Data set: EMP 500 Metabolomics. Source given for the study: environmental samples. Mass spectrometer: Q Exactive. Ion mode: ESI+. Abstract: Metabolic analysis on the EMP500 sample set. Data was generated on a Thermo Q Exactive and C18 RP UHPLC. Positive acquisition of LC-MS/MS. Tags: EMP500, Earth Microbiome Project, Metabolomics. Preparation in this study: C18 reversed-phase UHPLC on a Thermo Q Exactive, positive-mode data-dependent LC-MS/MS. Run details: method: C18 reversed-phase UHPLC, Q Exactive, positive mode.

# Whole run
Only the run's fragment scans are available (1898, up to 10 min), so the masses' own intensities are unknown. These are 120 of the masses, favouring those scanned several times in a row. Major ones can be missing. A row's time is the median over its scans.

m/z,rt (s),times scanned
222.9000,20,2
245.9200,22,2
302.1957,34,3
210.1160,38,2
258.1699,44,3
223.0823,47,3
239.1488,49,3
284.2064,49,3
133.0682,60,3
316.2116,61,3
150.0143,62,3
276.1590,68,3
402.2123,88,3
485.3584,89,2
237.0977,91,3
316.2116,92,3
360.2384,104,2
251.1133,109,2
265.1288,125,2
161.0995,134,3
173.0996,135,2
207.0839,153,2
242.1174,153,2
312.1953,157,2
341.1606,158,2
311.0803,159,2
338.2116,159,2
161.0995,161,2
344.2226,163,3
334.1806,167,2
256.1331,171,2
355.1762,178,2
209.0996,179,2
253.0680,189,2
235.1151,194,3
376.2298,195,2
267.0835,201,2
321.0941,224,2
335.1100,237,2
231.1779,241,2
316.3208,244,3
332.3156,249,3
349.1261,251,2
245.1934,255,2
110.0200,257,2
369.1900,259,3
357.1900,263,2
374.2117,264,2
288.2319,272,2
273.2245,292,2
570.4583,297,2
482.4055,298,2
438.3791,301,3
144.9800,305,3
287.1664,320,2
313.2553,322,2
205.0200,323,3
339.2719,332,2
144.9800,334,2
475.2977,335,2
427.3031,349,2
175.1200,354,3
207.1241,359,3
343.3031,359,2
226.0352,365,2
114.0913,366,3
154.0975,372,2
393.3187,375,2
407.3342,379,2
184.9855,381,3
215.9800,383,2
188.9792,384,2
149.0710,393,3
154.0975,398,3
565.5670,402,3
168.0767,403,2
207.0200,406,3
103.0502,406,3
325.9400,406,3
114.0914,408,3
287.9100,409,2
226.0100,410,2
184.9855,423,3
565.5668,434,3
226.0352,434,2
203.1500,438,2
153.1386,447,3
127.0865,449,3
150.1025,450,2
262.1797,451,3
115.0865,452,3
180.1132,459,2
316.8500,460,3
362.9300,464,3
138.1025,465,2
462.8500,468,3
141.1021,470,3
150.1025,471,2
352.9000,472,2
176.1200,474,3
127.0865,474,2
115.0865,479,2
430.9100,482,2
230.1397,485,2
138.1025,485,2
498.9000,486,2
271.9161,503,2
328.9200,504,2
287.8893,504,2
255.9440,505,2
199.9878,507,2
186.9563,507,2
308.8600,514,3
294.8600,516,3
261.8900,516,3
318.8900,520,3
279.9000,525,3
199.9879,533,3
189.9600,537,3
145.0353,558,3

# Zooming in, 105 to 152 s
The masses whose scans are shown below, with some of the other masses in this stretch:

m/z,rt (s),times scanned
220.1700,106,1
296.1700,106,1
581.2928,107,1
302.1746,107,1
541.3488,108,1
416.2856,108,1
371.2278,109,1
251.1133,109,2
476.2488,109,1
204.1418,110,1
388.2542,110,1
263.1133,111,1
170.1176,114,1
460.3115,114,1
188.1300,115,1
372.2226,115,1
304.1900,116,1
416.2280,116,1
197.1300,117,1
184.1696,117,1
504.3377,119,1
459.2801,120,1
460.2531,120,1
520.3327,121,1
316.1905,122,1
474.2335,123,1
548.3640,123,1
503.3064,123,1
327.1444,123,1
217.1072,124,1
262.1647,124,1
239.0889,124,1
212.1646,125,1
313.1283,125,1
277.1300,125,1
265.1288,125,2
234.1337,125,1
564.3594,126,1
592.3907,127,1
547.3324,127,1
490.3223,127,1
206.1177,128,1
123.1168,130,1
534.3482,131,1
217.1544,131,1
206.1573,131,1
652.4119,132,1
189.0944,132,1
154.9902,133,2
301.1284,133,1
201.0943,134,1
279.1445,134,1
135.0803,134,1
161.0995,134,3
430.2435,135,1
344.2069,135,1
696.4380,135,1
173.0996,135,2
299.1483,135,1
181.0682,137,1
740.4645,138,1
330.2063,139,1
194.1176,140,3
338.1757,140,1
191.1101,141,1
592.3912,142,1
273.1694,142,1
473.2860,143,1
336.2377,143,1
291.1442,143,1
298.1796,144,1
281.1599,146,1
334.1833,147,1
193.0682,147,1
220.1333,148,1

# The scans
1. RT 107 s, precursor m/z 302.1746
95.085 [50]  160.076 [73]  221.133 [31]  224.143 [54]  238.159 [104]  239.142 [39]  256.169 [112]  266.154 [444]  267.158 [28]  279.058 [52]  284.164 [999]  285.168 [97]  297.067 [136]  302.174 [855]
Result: C18H24NO3+; most likely C18H23NO3 as [M+H]+. No structure assigned.
Annotated peaks:
95.085 C7H11+
160.076 C10H10NO+
224.143 C16H18N+
238.159 C17H20N+
256.169 C17H22NO+
266.154 C18H20NO+
284.164 C18H22NO2+
302.174 C18H24NO3+ precursor

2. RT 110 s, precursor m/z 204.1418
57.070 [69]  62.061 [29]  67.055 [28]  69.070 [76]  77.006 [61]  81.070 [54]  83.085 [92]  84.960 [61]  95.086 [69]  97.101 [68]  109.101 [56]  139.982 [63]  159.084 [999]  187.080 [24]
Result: C10H22NOS+; most likely C10H18OS as [M+NH4]+. No structure assigned.
Annotated peaks:
57.070 C4H9+
69.070 C5H9+
77.006 C2H5OS+
81.070 C6H9+
83.085 C6H11+
95.086 C7H11+
97.101 C7H13+
109.101 C8H13+
159.084 C8H15OS+

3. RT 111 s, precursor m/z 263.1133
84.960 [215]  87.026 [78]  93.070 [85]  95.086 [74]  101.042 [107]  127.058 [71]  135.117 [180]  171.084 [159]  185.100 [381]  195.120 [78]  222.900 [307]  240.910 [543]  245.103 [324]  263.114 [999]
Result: Tentative composition C11H19O7+. This scan alone may not settle the call.

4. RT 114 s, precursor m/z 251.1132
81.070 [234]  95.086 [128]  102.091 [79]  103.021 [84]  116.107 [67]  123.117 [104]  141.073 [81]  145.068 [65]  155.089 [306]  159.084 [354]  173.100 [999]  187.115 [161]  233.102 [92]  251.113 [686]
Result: Ranked ion formulas (unconfirmed): C11H23O2S2+ 0.75. If right, neutral C11H22O2S2, [M+H]+. Assuming C11H23O2S2+: fragment formulas: 187.115 C10H19OS+, 173.100 C9H17OS+, 159.084 C8H15OS+, 155.089 C9H15S+, 145.068 C7H13OS+, 141.073 C8H13S+, 123.117 C9H15+, 103.021 C4H7OS+, 95.086 C7H11+, 81.070 C6H9+. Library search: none.

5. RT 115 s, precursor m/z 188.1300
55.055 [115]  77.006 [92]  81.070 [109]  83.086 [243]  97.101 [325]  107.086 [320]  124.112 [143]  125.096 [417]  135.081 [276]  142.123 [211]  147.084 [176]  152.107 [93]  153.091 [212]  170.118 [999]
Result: C9H18NO3+; most likely C9H17NO3 as [M+H]+. No structure assigned.
Annotated peaks:
55.055 C4H7+
81.070 C6H9+
83.086 C6H11+
97.101 C7H13+
107.086 C8H11+
124.112 C8H14N+
125.096 C8H13O+
135.081 C9H11O+
142.123 C8H16NO+
152.107 C9H14NO+
153.091 C9H13O2+
170.118 C9H16NO2+

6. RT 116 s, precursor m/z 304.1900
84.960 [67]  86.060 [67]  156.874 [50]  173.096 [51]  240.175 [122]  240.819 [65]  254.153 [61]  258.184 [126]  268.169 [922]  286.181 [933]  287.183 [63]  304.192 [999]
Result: Tentative composition C18H26NO3+.
Annotated peaks:
86.060 C4H8NO+
173.096 C12H13O+
240.175 C17H22N+
254.153 C17H20NO+
268.169 C18H22NO+
286.181 C18H24NO2+
304.192 C18H26NO3+ precursor

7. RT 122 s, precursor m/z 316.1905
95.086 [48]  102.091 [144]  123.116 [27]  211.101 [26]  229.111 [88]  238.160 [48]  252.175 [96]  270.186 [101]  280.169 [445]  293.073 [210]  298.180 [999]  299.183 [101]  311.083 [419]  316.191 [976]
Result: Ion formula C19H26NO3+; adduct and structure open.
Annotated peaks:
95.086 C7H11+
102.091 C5H12NO+
238.160 C17H20N+
252.175 C18H22N+
270.186 C18H24NO+
280.169 C19H22NO+
298.180 C19H24NO2+
316.191 C19H26NO3+ precursor

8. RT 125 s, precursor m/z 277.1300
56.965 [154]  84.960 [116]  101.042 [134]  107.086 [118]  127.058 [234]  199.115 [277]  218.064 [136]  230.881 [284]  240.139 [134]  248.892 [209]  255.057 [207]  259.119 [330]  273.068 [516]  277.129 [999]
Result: Losses from the precursor: H2O to 259.119. Low-mass fragments fit 107.086 C8H11+. No confident formula. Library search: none.

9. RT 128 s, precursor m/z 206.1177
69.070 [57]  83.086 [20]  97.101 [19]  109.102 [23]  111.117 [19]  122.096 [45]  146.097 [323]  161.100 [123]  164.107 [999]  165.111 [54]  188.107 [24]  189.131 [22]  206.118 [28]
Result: C12H16NO2+; most likely C12H15NO2 as [M+H]+. No structure assigned.
Annotated peaks:
69.070 C5H9+
122.096 C8H12N+
146.097 C10H12N+
164.107 C10H14NO+
206.118 C12H16NO2+ precursor

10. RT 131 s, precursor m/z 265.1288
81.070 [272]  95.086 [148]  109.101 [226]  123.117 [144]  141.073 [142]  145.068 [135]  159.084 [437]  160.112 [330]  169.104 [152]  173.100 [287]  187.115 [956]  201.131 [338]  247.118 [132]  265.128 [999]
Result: Tentative composition C12H25O2S2+.
Annotated peaks:
81.070 C6H9+
95.086 C7H11+
109.101 C8H13+
123.117 C9H15+
141.073 C8H13S+
145.068 C7H13OS+
159.084 C8H15OS+
169.104 C10H17S+
173.100 C9H17OS+
187.115 C10H19OS+
201.131 C11H21OS+
247.118 C12H23OS2+
265.128 C12H25O2S2+ precursor

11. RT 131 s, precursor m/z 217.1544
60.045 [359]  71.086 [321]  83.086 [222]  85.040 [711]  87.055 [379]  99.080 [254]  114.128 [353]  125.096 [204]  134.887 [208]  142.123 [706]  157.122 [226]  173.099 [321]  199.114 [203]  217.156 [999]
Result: C10H21N2O3+; most likely C10H20N2O3 as [M+H]+. No structure assigned.
Annotated peaks:
60.045 C2H6NO+
71.086 C5H11+
83.086 C6H11+
85.040 C3H5N2O+
87.055 C3H7N2O+
99.080 C6H11O+
114.128 C7H16N+
125.096 C8H13O+
142.123 C8H16NO+
157.122 C9H17O2+
217.156 C10H21N2O3+ precursor

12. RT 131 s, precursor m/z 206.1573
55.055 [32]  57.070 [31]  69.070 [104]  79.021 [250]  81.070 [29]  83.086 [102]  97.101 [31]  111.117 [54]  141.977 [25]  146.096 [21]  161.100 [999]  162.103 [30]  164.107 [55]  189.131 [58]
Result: Tentative composition C10H24NOS+. Another ion of the same compound would help confirm this.
Annotated peaks:
69.070 C5H9+
79.021 C2H7OS+
83.086 C6H11+
111.117 C8H15+
161.100 C8H17OS+
189.131 C10H21OS+

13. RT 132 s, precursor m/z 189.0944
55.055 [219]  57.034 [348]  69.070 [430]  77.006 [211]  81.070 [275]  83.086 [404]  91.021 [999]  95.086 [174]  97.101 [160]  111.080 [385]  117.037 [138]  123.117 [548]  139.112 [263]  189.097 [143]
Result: Tentative composition C9H17O2S+.
Annotated peaks:
55.055 C4H7+
57.034 C3H5O+
69.070 C5H9+
77.006 C2H5OS+
81.070 C6H9+
83.086 C6H11+
91.021 C3H7OS+
95.086 C7H11+
97.101 C7H13+
111.080 C7H11O+
117.037 C5H9OS+
123.117 C9H15+
139.112 C9H15O+
189.097 C9H17O2S+ precursor

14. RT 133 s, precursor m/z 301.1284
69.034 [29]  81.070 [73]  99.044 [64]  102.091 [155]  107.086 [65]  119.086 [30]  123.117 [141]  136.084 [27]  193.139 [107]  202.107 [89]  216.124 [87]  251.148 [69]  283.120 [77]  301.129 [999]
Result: Low-mass fragments fit 123.117 C9H15+, 119.086 C9H11+, 107.086 C8H11+, 102.091 C5H12NO+, 99.044 C5H7O2+, 81.070 C6H9+, 69.034 C4H5O+. No confident formula. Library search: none.

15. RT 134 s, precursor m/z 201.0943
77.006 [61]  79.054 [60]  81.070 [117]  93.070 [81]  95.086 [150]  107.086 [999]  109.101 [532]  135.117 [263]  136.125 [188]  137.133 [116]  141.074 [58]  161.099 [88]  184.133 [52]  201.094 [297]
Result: Ion formula C10H17O2S+; adduct and structure open.
Annotated peaks:
77.006 C2H5OS+
79.054 C6H7+
81.070 C6H9+
93.070 C7H9+
95.086 C7H11+
107.086 C8H11+
109.101 C8H13+
135.117 C10H15+
137.133 C10H17+
141.074 C8H13S+
201.094 C10H17O2S+ precursor

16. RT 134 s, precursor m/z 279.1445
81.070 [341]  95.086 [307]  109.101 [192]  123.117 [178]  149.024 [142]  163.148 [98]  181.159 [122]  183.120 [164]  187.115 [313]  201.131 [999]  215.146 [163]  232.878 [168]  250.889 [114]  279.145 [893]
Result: Ranked ion formulas (unconfirmed): C13H27O2S2+ 0.57. If right, neutral C13H26O2S2, [M+H]+. Assuming C13H27O2S2+: fragment formulas: 215.146 C12H23OS+, 201.131 C11H21OS+, 187.115 C10H19OS+, 183.120 C11H19S+, 181.159 C12H21O+, 163.148 C12H19+, 123.117 C9H15+, 109.101 C8H13+, 95.086 C7H11+, 81.070 C6H9+. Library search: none.

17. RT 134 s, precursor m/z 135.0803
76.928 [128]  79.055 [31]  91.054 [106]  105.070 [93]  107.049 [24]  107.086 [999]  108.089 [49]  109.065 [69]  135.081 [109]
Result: C9H11O+; most likely C9H10O as [M+H]+. No structure assigned. Likely class: Benzene and substituted derivatives.
Annotated peaks:
91.054 C7H7+
105.070 C8H9+
107.086 C8H11+
109.065 C7H9O+
135.081 C9H11O+ precursor
Chance of each structure for C9H10O [M+H]+:
0.15 3,4-Dimethylbenzaldehyde, Cc1ccc(C=O)cc1C
0.07 2,4-Dimethylbenzaldehyde, Cc1ccc(C=O)c(C)c1
0.04 3,5-Dimethylbenzaldehyde, Cc1cc(C)cc(C=O)c1
0.74 something else

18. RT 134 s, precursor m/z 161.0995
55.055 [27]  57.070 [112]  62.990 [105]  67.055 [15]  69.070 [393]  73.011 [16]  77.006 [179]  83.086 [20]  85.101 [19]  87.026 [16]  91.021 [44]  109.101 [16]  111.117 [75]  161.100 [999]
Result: C8H17OS+; most likely C8H16OS as [M+H]+. No structure assigned.
Annotated peaks:
55.055 C4H7+
57.070 C4H9+
62.990 CH3OS+
69.070 C5H9+
73.011 C3H5S+
77.006 C2H5OS+
83.086 C6H11+
85.101 C6H13+
87.026 C4H7S+
91.021 C3H7OS+
109.101 C8H13+
111.117 C8H15+
161.100 C8H17OS+ precursor
Chance of each structure for C8H16OS [M+H]+:
0.22 1-sulfinyloctane, CCCCCCCC=S=O
0.04 3-butyl-1-oxido-2,3,4,5-tetrahydrothiophen-1-ium, CCCCC1CC[S+]([O-])C1
0.04 2,4,6-trimethylthiane 1-oxide, CC1CC(C)S(=O)C(C)C1
0.70 something else

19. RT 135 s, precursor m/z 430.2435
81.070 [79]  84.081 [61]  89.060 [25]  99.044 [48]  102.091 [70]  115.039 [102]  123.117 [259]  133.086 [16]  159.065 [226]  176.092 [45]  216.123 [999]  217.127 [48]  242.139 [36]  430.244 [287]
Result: Likely COC(=O)CCC(=O)OCCN1C(C)(C)CC(OC(=O)CCC(=O)OC)CC1(C)C (C21H35NO8, [M+H]+). Likely class: Carboxylic acids and derivatives.
Annotated peaks:
81.070 C6H9+
84.081 C5H10N+ tetrahydropyridinium (piperidine type)
99.044 C5H7O2+
102.091 C5H12NO+
115.039 C5H7O3+ (*C(=O)CCC(=O)OC)
123.117 C9H15+
159.065 C7H11O4+ (*CCOC(=O)CCC(=O)OC)
176.092 C7H14NO4+
216.123 C10H18NO4+
430.244 C21H36NO8+ precursor
Chance of each structure for C21H35NO8 [M+H]+:
0.78 COC(=O)CCC(=O)OCCN1C(C)(C)CC(OC(=O)CCC(=O)OC)CC1(C)C
0.22 something else

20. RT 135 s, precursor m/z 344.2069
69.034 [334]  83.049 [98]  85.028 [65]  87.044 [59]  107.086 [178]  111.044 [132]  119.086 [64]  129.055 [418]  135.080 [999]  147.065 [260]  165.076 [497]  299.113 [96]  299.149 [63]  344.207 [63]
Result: Tentative composition C17H30NO6+.
Annotated peaks:
69.034 C4H5O+
83.049 C5H7O+
85.028 C4H5O2+
87.044 C4H7O2+
107.086 C8H11+
111.044 C6H7O2+
119.086 C9H11+
129.055 C6H9O3+
135.080 C9H11O+
147.065 C6H11O4+
165.076 C6H13O5+
299.149 C15H23O6+
344.207 C17H30NO6+ precursor

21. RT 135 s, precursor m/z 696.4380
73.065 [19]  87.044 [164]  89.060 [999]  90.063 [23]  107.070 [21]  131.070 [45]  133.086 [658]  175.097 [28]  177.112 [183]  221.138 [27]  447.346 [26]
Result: Likely HO-PEG15-OH, OCCOCCOCCOCCOCCOCCOCCOCCOCCOCCOCCOCCOCCOCCOCCO (C30H62O16, [M+NH4]+). Likely class: Organooxygen compounds.
Annotated peaks:
87.044 C4H7O2+
89.060 C4H9O2+ (*CCOCCO)
131.070 C6H11O3+
133.086 C6H13O3+ (*CCOCCOCCO)
177.112 C8H17O4+ (*CCOCCOCCOCCO)
Chance of each structure for C30H62O16 [M+NH4]+:
0.89 HO-PEG15-OH, OCCOCCOCCOCCOCCOCCOCCOCCOCCOCCOCCOCCOCCOCCOCCO
0.11 something else

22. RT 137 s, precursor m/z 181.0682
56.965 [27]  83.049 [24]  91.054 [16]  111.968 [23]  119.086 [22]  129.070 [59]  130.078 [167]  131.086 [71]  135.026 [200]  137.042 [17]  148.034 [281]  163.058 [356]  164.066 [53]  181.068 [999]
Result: Ion formula C10H13OS+; adduct and structure open.
Annotated peaks:
83.049 C5H7O+
91.054 C7H7+
119.086 C9H11+
129.070 C10H9+
130.078 C10H10+•
131.086 C10H11+
135.026 C8H7S+
137.042 C8H9S+
148.034 C9H8S+•
163.058 C10H11S+
164.066 C10H12S+•
181.068 C10H13OS+ precursor

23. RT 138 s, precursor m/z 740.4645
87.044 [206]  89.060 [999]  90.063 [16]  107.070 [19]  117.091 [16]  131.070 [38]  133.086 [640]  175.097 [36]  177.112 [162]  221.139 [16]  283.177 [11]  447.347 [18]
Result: Likely HO-PEG16-OH, OCCOCCOCCOCCOCCOCCOCCOCCOCCOCCOCCOCCOCCOCCOCCOCCO (C32H66O17, [M+NH4]+). Likely class: Organooxygen compounds.
Annotated peaks:
87.044 C4H7O2+
89.060 C4H9O2+ (*CCOCCO)
133.086 C6H13O3+ (*CCOCCOCCO)
177.112 C8H17O4+ (*CCOCCOCCOCCO)
Chance of each structure for C32H66O17 [M+NH4]+:
0.84 HO-PEG16-OH, OCCOCCOCCOCCOCCOCCOCCOCCOCCOCCOCCOCCOCCOCCOCCOCCO
0.16 something else

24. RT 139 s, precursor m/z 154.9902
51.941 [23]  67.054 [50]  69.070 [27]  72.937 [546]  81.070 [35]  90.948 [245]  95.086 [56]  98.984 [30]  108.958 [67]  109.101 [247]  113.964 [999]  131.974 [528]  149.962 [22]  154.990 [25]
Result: Likely inorganic or metal-containing ion.

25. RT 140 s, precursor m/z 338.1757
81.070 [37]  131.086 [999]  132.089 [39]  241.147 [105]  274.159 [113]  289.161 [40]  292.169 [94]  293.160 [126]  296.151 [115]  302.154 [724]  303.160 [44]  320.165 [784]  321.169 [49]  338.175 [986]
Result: Tentative composition C21H24NO3+.
Annotated peaks:
131.086 C10H11+
241.147 C16H19NO+•
274.159 C20H20N+
292.169 C20H22NO+
302.154 C21H20NO+
320.165 C21H22NO2+
338.175 C21H24NO3+ precursor

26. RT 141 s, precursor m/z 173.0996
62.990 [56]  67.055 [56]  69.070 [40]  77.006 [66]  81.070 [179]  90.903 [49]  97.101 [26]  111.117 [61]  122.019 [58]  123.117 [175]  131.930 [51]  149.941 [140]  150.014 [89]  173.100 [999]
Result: C9H17OS+; most likely C9H16OS as [M+H]+. No structure assigned.
Annotated peaks:
62.990 CH3OS+
67.055 C5H7+
69.070 C5H9+
77.006 C2H5OS+
81.070 C6H9+
97.101 C7H13+
111.117 C8H15+
123.117 C9H15+
173.100 C9H17OS+ precursor

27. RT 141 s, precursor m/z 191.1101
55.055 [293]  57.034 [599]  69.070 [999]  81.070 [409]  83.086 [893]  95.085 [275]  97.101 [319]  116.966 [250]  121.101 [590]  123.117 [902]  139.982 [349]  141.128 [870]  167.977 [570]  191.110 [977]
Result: Tentative composition C9H19O2S+.
Annotated peaks:
55.055 C4H7+
57.034 C3H5O+
69.070 C5H9+
81.070 C6H9+
83.086 C6H11+
95.085 C7H11+
97.101 C7H13+
121.101 C9H13+
123.117 C9H15+
141.128 C9H17O+
191.110 C9H19O2S+ precursor

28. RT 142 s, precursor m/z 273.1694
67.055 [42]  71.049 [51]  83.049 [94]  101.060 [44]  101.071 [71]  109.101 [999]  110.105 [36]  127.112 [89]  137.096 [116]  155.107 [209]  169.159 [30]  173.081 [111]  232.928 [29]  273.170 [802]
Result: Tentative composition C14H25O5+.
Annotated peaks:
67.055 C5H7+
71.049 C4H7O+
83.049 C5H7O+
101.060 C5H9O2+
109.101 C8H13+
127.112 C8H15O+
137.096 C9H13O+
155.107 C9H15O2+
173.081 C8H13O4+
273.170 C14H25O5+ precursor

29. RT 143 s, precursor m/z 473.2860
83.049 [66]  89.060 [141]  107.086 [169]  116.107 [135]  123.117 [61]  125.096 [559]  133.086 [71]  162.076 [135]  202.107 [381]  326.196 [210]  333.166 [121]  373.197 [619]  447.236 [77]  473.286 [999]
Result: Ranked ion formulas (unconfirmed): C23H41N2O8+ 0.63. Assuming C23H41N2O8+: assigned ions: 373.197 C17H29N2O7+, 333.166 C14H25N2O7+, 326.196 C17H28NO5+, 202.107 C9H16NO4+, 162.076 C6H12NO4+, 133.086 C6H13O3+, 125.096 C8H13O+, 123.117 C9H15+, 116.107 C6H14NO+, 107.086 C8H11+, 89.060 C4H9O2+, 83.049 C5H7O+. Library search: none.

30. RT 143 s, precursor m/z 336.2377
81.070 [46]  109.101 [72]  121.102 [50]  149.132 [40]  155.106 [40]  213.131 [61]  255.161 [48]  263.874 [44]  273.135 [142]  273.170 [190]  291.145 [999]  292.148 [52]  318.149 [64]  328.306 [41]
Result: Ion formula C16H34NO6+; adduct and structure open. This scan alone may not settle the call. Some main peaks are unassigned, so the spectrum may be mixed.

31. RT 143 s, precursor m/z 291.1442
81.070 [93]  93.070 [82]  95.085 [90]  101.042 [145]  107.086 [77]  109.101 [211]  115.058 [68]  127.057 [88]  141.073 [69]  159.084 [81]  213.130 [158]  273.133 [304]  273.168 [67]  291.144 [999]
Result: C13H23O7+; most likely C13H22O7 as [M+H]+. No structure assigned. This scan alone may not settle the call.
Annotated peaks:
81.070 C6H9+
93.070 C7H9+
95.085 C7H11+
107.086 C8H11+
109.101 C8H13+
273.133 C13H21O6+
291.144 C13H23O7+ precursor
Chance of each structure for C13H22O7 [M+H]+:
0.14 COC(=O)CC(C)OC(=O)CC(C)OC(=O)CC(C)O
0.03 3-[3-(4-hydroxybutanoyloxy)pentanoyloxy]butanoic acid, CCC(CC(=O)OC(C)CC(=O)O)OC(=O)CCCO
0.83 something else

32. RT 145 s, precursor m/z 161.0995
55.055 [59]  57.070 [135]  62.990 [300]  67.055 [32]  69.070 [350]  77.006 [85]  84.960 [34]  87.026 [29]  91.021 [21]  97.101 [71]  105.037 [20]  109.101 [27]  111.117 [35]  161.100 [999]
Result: C8H17OS+; most likely C8H16OS as [M+H]+. No structure assigned.
Annotated peaks:
55.055 C4H7+
57.070 C4H9+
62.990 CH3OS+
67.055 C5H7+
69.070 C5H9+
77.006 C2H5OS+
87.026 C4H7S+
91.021 C3H7OS+
97.101 C7H13+
105.037 C4H9OS+
109.101 C8H13+
111.117 C8H15+
161.100 C8H17OS+ precursor
Chance of each structure for C8H16OS [M+H]+:
0.22 1-sulfinyloctane, CCCCCCCC=S=O
0.04 3-butyl-1-oxido-2,3,4,5-tetrahydrothiophen-1-ium, CCCCC1CC[S+]([O-])C1
0.04 2,4,6-trimethylthiane 1-oxide, CC1CC(C)S(=O)C(C)C1
0.70 something else

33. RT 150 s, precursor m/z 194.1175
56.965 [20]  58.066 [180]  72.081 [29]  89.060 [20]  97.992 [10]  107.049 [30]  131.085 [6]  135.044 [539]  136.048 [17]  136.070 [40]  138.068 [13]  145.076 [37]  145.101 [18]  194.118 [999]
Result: C11H16NO2+; most likely C11H16NO2 as [M]+. No structure assigned.
Annotated peaks:
58.066 C3H8N+
72.081 C4H10N+
107.049 C7H7O+
135.044 C8H7O2+
194.118 C11H16NO2+ precursor
Chance of each structure for C11H16NO2 [M]+:
0.57 (4-carboxyphenyl)methyl-trimethylazanium, C[N+](C)(C)Cc1ccc(C(=O)O)cc1
0.06 (3-carboxyphenyl)methyl-trimethylazanium, C[N+](C)(C)Cc1cccc(C(=O)O)c1
0.37 something else

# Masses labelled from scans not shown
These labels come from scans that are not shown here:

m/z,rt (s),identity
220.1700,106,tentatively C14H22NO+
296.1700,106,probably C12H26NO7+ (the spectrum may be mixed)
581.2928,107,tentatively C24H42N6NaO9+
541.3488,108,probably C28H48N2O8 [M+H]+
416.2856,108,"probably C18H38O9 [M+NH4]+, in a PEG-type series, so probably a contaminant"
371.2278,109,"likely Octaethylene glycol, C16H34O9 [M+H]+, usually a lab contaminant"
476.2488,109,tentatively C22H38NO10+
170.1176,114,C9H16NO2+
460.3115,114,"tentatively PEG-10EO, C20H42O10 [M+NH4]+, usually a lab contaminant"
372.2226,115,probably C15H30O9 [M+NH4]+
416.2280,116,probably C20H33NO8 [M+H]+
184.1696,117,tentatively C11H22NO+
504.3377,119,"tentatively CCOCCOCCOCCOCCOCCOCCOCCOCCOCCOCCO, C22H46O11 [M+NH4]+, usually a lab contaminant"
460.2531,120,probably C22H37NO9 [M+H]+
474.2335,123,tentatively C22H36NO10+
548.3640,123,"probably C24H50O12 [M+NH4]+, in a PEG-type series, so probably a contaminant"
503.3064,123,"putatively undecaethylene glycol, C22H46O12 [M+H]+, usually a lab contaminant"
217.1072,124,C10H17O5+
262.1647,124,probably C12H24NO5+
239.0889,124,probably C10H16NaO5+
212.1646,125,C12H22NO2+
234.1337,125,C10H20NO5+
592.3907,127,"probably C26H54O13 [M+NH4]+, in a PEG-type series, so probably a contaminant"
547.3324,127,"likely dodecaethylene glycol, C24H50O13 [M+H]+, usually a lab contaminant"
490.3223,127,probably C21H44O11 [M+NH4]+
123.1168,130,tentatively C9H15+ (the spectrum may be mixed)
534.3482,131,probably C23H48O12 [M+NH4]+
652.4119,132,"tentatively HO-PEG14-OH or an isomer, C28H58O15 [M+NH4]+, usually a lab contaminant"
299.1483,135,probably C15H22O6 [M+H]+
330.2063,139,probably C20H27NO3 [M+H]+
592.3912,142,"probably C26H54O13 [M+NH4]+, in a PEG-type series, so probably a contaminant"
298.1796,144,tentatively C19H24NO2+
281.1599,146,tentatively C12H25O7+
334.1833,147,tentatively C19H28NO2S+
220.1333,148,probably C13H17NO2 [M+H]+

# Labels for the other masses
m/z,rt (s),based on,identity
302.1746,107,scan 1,probably C18H23NO3 [M+H]+
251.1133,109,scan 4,unlabelled
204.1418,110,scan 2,probably C10H18OS [M+NH4]+
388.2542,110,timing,"probably [M+NH4]+ of the molecule that gives 371.2278 (likely Octaethylene glycol), usually a lab contaminant"
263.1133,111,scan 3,tentatively C11H19O7+
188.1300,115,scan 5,probably C9H17NO3 [M+H]+
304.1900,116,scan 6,tentatively C18H26NO3+
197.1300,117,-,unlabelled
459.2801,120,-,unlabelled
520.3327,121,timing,"probably [M+NH4]+ of the molecule that gives 503.3064 (putatively undecaethylene glycol), usually a lab contaminant"
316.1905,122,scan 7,C19H26NO3+
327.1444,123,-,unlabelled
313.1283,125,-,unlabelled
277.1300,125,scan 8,unlabelled
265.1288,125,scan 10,tentatively C12H25O2S2+
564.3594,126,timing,"probably [M+NH4]+ of the molecule that gives 547.3324 (likely dodecaethylene glycol), usually a lab contaminant"
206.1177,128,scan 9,probably C12H15NO2 [M+H]+
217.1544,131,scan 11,probably C10H20N2O3 [M+H]+
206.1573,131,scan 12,tentatively C10H24NOS+
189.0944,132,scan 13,tentatively C9H17O2S+
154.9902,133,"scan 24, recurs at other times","probably an inorganic or metal-containing ion (perhaps background, or a peak's tail)"
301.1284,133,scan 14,unlabelled
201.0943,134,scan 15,C10H17O2S+
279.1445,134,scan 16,unlabelled
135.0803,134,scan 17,probably C9H10O [M+H]+
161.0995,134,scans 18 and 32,probably C8H16OS [M+H]+
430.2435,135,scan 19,"likely COC(=O)CCC(=O)OCCN1C(C)(C)CC(OC(=O)CCC(=O)OC)CC1(C)C, C21H35NO8 [M+H]+, usually a lab contaminant"
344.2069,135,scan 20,tentatively C17H30NO6+
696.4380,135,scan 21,"likely HO-PEG15-OH, C30H62O16 [M+NH4]+, usually a lab contaminant"
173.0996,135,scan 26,probably C9H16OS [M+H]+
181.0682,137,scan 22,C10H13OS+
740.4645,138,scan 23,"likely HO-PEG16-OH, C32H66O17 [M+NH4]+, usually a lab contaminant"
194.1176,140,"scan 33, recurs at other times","probably C11H16NO2 [M]+ (perhaps background, or a peak's tail)"
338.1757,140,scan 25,tentatively C21H24NO3+
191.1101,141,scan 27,tentatively C9H19O2S+
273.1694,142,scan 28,tentatively C14H25O5+
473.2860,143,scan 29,unlabelled
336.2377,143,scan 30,probably C16H34NO6+ (the spectrum may be mixed)
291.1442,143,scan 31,probably C13H22O7 [M+H]+
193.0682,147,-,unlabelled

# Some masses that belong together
- At 109 s, 2 masses probably come from one molecule, likely Octaethylene glycol (C16H34O9), usually a lab contaminant: 371.2278 [M+H]+ and 388.2542 [M+NH4]+.
- At 123 s, 2 masses probably come from one molecule, putatively undecaethylene glycol (C22H46O12), usually a lab contaminant: 503.3064 [M+H]+ and 520.3327 [M+NH4]+.
- At 127 s, 2 masses probably come from one molecule, likely dodecaethylene glycol (C24H50O13), usually a lab contaminant: 547.3324 [M+H]+ and 564.3594 [M+NH4]+.